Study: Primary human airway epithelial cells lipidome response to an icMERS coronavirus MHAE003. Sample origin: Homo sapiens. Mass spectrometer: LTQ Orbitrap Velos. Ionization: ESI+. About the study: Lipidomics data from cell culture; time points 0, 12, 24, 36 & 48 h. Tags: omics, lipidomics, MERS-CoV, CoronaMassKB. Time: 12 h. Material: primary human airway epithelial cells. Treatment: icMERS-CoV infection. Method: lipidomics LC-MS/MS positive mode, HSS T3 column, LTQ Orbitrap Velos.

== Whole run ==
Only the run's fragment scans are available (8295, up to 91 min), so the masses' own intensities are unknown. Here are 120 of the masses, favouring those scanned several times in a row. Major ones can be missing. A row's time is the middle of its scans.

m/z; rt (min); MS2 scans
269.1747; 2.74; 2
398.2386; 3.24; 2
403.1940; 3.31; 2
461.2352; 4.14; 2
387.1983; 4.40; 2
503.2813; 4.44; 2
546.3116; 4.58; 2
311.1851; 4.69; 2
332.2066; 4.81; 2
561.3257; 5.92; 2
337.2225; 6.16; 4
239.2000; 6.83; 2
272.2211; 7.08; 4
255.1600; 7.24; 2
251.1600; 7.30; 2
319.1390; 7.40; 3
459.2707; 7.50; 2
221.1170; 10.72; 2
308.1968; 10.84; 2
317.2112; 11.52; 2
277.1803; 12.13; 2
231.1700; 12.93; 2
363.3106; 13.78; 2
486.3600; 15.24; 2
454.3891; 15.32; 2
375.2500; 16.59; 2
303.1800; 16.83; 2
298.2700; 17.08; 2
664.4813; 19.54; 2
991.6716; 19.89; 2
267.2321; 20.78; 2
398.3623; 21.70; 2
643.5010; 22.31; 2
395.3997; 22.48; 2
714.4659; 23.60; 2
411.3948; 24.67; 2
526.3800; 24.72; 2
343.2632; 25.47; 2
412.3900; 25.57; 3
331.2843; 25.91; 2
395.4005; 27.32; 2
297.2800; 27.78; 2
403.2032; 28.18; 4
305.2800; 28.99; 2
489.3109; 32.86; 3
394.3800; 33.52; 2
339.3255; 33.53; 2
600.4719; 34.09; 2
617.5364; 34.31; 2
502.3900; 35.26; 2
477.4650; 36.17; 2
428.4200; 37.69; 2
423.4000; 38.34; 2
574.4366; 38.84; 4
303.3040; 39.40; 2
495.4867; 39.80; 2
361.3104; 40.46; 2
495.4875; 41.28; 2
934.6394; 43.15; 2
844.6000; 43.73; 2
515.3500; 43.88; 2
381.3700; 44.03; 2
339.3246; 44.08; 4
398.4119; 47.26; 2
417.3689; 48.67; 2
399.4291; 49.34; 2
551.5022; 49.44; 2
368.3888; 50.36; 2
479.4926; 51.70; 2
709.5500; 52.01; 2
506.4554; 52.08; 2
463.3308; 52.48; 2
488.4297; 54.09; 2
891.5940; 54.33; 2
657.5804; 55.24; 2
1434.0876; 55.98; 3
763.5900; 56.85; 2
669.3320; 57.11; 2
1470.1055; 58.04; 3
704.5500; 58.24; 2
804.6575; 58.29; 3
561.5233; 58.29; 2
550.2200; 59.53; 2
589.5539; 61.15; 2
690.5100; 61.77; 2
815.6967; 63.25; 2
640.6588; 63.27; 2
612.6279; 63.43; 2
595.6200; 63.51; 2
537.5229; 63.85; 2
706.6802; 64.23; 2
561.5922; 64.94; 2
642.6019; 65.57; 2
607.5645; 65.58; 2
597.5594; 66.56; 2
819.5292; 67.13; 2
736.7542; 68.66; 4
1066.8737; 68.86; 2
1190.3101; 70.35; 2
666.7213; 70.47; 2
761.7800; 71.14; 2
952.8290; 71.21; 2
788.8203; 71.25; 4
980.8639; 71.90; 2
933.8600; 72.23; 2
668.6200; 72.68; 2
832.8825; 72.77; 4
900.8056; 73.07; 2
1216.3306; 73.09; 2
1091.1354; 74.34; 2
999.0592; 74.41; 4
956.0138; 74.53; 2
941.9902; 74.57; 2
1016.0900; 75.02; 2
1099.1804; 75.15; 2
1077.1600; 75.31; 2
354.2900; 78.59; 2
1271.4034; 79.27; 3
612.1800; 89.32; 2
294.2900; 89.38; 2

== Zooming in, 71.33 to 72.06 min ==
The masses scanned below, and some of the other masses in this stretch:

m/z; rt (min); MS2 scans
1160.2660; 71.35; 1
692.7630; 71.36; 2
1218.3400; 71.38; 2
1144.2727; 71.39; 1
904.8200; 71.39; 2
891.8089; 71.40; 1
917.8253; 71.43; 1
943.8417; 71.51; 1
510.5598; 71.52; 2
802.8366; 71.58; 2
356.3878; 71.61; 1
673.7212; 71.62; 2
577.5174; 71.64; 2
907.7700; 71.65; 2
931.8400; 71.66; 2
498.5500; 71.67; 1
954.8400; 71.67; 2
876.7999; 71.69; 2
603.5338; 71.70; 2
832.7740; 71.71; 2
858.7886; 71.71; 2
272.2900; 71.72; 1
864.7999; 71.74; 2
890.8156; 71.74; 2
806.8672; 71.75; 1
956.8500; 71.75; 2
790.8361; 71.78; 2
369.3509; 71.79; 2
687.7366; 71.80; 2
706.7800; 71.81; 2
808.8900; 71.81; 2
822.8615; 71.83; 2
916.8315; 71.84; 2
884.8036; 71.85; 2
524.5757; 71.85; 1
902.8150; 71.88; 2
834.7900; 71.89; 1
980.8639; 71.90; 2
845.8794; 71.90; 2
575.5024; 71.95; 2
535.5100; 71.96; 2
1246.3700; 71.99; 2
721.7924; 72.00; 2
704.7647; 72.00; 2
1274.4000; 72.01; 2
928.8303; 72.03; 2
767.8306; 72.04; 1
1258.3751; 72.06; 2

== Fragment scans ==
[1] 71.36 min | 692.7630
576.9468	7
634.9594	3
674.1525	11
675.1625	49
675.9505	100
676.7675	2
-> Likely inorganic or metal-containing ion. This scan alone may not settle the call. Estimated probability 0.77.

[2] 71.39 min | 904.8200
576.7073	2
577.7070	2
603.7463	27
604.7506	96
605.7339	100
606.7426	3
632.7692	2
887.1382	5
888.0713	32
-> Best ion formula, uncertain: C57H108NO6+. The selected precursor is its M+2 isotope peak.

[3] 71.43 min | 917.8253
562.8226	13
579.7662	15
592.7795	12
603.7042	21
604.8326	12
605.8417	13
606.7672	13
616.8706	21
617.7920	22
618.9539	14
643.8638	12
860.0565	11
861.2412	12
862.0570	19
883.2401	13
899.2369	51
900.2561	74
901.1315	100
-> Best ion formula, uncertain: C57H109N2O6+. This ion alone may not settle the call.

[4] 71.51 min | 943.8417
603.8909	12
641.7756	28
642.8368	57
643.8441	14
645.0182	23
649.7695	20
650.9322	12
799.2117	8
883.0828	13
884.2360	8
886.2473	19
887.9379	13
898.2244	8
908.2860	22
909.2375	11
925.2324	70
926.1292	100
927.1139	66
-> Best ion formula, uncertain: C59H111N2O6+. This ion alone may not settle the call.

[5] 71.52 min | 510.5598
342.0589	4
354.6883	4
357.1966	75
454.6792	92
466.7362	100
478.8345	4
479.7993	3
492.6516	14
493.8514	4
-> Composition C34H72NO+; not identified further. This scan alone may not settle the call.

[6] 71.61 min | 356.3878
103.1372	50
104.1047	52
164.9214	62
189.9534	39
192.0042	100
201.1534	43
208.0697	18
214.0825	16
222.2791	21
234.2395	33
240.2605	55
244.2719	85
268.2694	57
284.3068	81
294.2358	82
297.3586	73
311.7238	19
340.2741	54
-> Best ion formula, uncertain: C23H50NO+. This scan alone may not settle the call. Much of the strong signal is not assigned to this ion.

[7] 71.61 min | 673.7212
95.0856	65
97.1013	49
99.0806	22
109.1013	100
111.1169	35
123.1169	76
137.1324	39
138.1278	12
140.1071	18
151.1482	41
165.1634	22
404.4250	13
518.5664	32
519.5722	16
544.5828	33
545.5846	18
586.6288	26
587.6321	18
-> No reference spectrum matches. Formula: undetermined. Small ions: 165.1634 C12H21+, 151.1482 C11H19+, 138.1278 C9H16N+, 137.1324 C10H17+, 123.1169 C9H15+, 111.1169 C8H15+, 109.1013 C8H13+, 97.1013 C7H13+, 95.0856 C7H11+.

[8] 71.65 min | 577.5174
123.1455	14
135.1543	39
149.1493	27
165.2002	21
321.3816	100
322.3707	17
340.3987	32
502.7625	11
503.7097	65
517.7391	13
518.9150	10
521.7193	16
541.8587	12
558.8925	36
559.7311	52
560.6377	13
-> Composition C37H69O4+; not identified further. This scan alone may not settle the call.

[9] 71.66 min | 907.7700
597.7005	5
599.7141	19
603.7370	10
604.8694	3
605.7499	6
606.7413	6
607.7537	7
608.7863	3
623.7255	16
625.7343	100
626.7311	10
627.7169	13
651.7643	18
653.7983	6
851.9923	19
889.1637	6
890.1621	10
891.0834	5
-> Composition C57H104NaO6+; not identified further. This scan alone may not settle the call.

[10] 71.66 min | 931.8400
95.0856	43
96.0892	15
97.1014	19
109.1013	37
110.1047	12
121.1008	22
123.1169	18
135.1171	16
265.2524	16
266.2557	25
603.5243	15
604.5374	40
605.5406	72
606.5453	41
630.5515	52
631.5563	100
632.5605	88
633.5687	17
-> Best ion formula, uncertain: C58H111N2O6+. This ion alone may not settle the call. Estimated probability 0.71.
Peak assignments: 95.0856 C7H11+; 97.1014 C7H13+; 109.1013 C8H13+; 121.1008 C9H13+; 123.1169 C9H15+; 135.1171 C10H15+; 265.2524 C18H33O+; 603.5243 C38H69NO4+•; 605.5406 C38H71NO4+•; 606.5453 C38H72NO4+; 631.5563 C40H73NO4+•; 632.5605 C40H74NO4+; 633.5687 C40H75NO4+•

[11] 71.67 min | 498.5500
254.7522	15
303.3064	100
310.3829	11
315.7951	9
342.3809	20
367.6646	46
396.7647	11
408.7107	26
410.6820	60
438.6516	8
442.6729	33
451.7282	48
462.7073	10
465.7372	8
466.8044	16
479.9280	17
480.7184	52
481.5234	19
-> Likely inorganic or metal-containing ion. Estimated probability 0.65.

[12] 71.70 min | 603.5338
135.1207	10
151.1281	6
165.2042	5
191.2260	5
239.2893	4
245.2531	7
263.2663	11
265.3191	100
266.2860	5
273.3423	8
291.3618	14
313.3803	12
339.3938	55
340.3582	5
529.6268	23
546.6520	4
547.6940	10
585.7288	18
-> Best ion formula, uncertain: C39H71O4+.

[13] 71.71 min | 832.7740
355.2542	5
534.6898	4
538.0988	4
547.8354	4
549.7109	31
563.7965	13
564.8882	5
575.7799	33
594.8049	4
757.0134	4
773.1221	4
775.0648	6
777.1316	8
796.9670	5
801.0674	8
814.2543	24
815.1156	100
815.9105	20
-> Best ion formula, uncertain: C53H102NO5+. This scan alone may not settle the call.

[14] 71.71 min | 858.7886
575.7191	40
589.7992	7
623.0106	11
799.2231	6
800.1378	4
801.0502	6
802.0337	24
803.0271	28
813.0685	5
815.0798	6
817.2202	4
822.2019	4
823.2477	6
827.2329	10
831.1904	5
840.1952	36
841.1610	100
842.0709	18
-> Best ion formula, uncertain: C55H104NO5+. This scan alone may not settle the call.

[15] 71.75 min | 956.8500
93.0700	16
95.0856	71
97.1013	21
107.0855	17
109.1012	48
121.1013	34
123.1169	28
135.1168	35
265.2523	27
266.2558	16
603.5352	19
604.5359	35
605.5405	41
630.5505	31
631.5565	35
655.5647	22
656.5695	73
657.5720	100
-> Best ion formula, uncertain: C61H112NO6+. The selected precursor is its M+2 isotope peak. Estimated probability 0.71.

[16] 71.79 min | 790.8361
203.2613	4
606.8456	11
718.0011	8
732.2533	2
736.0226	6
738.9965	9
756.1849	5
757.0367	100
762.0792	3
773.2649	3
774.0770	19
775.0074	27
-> Best ion formula, uncertain: C53H108NO2+. This scan alone may not settle the call. Much of the strong signal is not assigned to this ion.

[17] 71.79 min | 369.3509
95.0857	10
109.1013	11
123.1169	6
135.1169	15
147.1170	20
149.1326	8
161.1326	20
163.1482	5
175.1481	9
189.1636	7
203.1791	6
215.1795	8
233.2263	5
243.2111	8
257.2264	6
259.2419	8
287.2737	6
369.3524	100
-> Composition C27H45+; not identified further. Estimated probability 1.00. Class: Steroids and steroid derivatives.
Peak assignments: 95.0857 C7H11+; 109.1013 C8H13+; 123.1169 C9H15+; 135.1169 C10H15+; 147.1170 C11H15+; 149.1326 C11H17+; 161.1326 C12H17+; 163.1482 C12H19+; 175.1481 C13H19+; 189.1636 C14H21+; 203.1791 C15H23+; 215.1795 C16H23+; 233.2263 C17H29+; 243.2111 C18H27+; 257.2264 C19H29+; 259.2419 C19H31+; 287.2737 C21H35+ loss of C6H10; 369.3524 precursor

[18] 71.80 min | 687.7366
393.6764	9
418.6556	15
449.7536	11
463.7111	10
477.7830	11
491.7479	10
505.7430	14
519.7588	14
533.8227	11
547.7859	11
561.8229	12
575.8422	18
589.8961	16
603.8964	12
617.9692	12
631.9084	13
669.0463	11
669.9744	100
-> Likely inorganic or metal-containing ion. Estimated probability 0.65.

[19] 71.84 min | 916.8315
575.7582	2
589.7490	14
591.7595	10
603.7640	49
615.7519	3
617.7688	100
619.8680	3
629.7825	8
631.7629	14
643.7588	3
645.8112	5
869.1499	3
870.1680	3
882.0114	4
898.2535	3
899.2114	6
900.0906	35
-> Best ion formula, uncertain: C58H110NO6+. This scan alone may not settle the call.

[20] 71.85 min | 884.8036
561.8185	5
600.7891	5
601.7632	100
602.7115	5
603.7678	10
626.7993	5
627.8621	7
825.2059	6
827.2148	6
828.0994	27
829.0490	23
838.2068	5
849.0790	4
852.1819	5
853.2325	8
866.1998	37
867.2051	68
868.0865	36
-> Best ion formula, uncertain: C57H106NO5+. This scan alone may not settle the call.

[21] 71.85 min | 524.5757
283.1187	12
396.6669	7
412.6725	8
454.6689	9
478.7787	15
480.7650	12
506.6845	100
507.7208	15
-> Composition C35H74NO+; not identified further. This scan alone may not settle the call.

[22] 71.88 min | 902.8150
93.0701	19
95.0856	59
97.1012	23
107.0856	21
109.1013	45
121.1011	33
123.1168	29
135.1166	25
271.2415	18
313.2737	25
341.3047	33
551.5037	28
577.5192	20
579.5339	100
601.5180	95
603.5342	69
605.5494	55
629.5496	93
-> [M+NH4]+ of TG 54:3, C57H104O6 (rule-based lipid annotation).
Peak assignments: 93.0701 C7H9+; 95.0856 C7H11+; 97.1012 C7H13+; 107.0856 C8H11+; 109.1013 C8H13+; 121.1011 C9H13+; 123.1168 C9H15+; 135.1166 C10H15+; 271.2415 C20H31+; 313.2737 C19H37O3+; 341.3047 C21H41O3+; 551.5037 C35H67O4+; 577.5192 C37H69O4+; 579.5339 C37H71O4+; 601.5180 C39H69O4+; 603.5342 C39H71O4+; 605.5494 C39H73O4+; 629.5496 C41H73O4+

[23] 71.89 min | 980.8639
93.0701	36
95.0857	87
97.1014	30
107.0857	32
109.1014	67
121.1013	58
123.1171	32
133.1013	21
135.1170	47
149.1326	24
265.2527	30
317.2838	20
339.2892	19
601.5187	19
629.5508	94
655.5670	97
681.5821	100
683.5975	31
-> [M+NH4]+ of TG 60:6, C63H110O6 (rule-based lipid annotation).
Peak assignments: 93.0701 C7H9+; 95.0857 C7H11+; 97.1014 C7H13+; 107.0857 C8H11+; 109.1014 C8H13+; 121.1013 C9H13+; 123.1171 C9H15+; 133.1013 C10H13+; 135.1170 C10H15+; 149.1326 C11H17+; 265.2527 C18H33O+; 317.2838 C22H37O+; 339.2892 C21H39O3+; 601.5187 C39H69O4+; 629.5508 C41H73O4+; 655.5670 C43H75O4+; 681.5821 C45H77O4+; 683.5975 C45H79O4+

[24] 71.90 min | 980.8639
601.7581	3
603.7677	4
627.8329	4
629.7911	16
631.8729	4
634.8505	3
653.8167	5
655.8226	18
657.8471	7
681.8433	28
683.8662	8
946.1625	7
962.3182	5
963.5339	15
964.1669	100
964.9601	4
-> Best ion formula, uncertain: C63H114NO6+. Much of the strong signal is not assigned to this ion.

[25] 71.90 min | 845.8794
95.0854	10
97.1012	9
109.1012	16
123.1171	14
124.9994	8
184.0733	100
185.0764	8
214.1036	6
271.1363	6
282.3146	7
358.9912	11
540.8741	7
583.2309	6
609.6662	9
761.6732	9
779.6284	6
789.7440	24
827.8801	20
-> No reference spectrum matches. Formula: undetermined. Small ions: 123.1171 C9H15+, 109.1012 C8H13+, 97.1012 C7H13+, 95.0854 C7H11+.

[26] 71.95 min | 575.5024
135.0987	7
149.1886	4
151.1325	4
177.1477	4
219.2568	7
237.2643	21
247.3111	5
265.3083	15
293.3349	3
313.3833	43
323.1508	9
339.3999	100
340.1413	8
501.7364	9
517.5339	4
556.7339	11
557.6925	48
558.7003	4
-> Best ion formula, uncertain: C37H67O4+.

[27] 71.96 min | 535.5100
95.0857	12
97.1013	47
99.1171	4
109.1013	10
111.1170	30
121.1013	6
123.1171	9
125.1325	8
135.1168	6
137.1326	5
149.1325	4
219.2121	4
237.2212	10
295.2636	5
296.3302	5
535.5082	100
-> Best ion formula, uncertain: C35H67O3+. Estimated probability 0.58.
Peak assignments: 95.0857 C7H11+; 97.1013 C7H13+; 99.1171 C7H15+; 109.1013 C8H13+; 111.1170 C8H15+; 121.1013 C9H13+; 123.1171 C9H15+; 125.1325 C9H17+; 135.1168 C10H15+; 137.1326 C10H17+; 149.1325 C11H17+; 219.2121 C16H27+; 237.2212 C16H29O+; 295.2636 C19H35O2+; 535.5082 precursor

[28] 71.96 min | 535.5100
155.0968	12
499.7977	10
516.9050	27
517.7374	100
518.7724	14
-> Likely inorganic or metal-containing ion. Estimated probability 0.65.

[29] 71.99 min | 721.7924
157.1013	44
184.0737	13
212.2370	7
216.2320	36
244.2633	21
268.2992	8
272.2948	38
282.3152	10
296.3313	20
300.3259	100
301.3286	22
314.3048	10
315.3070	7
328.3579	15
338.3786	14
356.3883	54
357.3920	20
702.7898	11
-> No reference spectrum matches. Formula: undetermined. Small ions: 157.1013 C12H13+.

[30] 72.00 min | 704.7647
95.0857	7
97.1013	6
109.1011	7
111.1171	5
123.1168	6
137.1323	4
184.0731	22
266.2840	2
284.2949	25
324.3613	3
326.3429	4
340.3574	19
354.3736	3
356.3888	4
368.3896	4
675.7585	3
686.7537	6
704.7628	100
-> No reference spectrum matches. Formula: undetermined. Precursor loses H2O to 686.7537. Small ions: 137.1323 C10H17+, 123.1168 C9H15+, 111.1171 C8H15+, 109.1011 C8H13+, 97.1013 C7H13+, 95.0857 C7H11+.

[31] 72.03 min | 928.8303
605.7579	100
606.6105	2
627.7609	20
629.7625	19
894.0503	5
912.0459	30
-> Best ion formula, uncertain: C59H110NO6+.

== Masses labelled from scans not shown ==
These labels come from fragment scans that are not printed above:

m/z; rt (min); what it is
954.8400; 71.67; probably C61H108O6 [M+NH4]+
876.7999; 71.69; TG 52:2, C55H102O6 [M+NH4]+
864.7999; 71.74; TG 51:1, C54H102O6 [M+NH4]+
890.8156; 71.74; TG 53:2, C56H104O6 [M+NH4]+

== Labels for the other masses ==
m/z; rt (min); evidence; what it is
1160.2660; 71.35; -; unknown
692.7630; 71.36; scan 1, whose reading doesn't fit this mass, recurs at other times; unknown (perhaps background, or a peak's tail)
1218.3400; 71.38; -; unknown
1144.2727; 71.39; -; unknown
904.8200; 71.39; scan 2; perhaps an isotope peak of C57H108NO6+
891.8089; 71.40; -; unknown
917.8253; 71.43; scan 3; tentatively C57H109N2O6+
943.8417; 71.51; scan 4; tentatively C59H111N2O6+
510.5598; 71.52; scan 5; probably C34H72NO+
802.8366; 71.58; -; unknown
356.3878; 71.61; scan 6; tentatively C23H50NO+ (the spectrum may be mixed)
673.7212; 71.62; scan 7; unknown
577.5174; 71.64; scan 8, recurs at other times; probably C37H69O4+ (perhaps background, or a peak's tail)
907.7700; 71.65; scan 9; probably C57H104NaO6+
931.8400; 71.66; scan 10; tentatively C58H111N2O6+
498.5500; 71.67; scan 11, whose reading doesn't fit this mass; unknown
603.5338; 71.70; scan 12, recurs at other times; tentatively C39H71O4+ (perhaps background, or a peak's tail)
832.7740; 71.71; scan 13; tentatively C53H102NO5+
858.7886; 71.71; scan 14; tentatively C55H104NO5+
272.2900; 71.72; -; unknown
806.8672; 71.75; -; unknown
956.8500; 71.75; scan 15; perhaps an isotope peak of C61H112NO6+
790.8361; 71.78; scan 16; tentatively C53H108NO2+ (the spectrum may be mixed)
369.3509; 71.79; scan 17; C27H45+
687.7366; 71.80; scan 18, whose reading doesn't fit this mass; unknown
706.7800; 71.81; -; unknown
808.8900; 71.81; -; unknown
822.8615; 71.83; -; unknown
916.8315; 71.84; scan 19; tentatively C58H110NO6+
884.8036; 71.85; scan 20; tentatively C57H106NO5+
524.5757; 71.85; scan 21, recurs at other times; probably C35H74NO+ (perhaps background, or a peak's tail)
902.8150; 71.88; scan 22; TG 54:3, C57H104O6 [M+NH4]+
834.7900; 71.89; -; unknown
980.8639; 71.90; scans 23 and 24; TG 60:6, C63H110O6 [M+NH4]+
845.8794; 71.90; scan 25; unknown
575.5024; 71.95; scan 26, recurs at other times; tentatively C37H67O4+ (perhaps background, or a peak's tail)
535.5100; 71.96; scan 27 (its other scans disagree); tentatively C35H67O3+
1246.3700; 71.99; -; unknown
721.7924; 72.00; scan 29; unknown
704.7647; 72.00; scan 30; unknown
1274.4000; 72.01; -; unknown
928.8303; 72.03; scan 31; tentatively C59H110NO6+
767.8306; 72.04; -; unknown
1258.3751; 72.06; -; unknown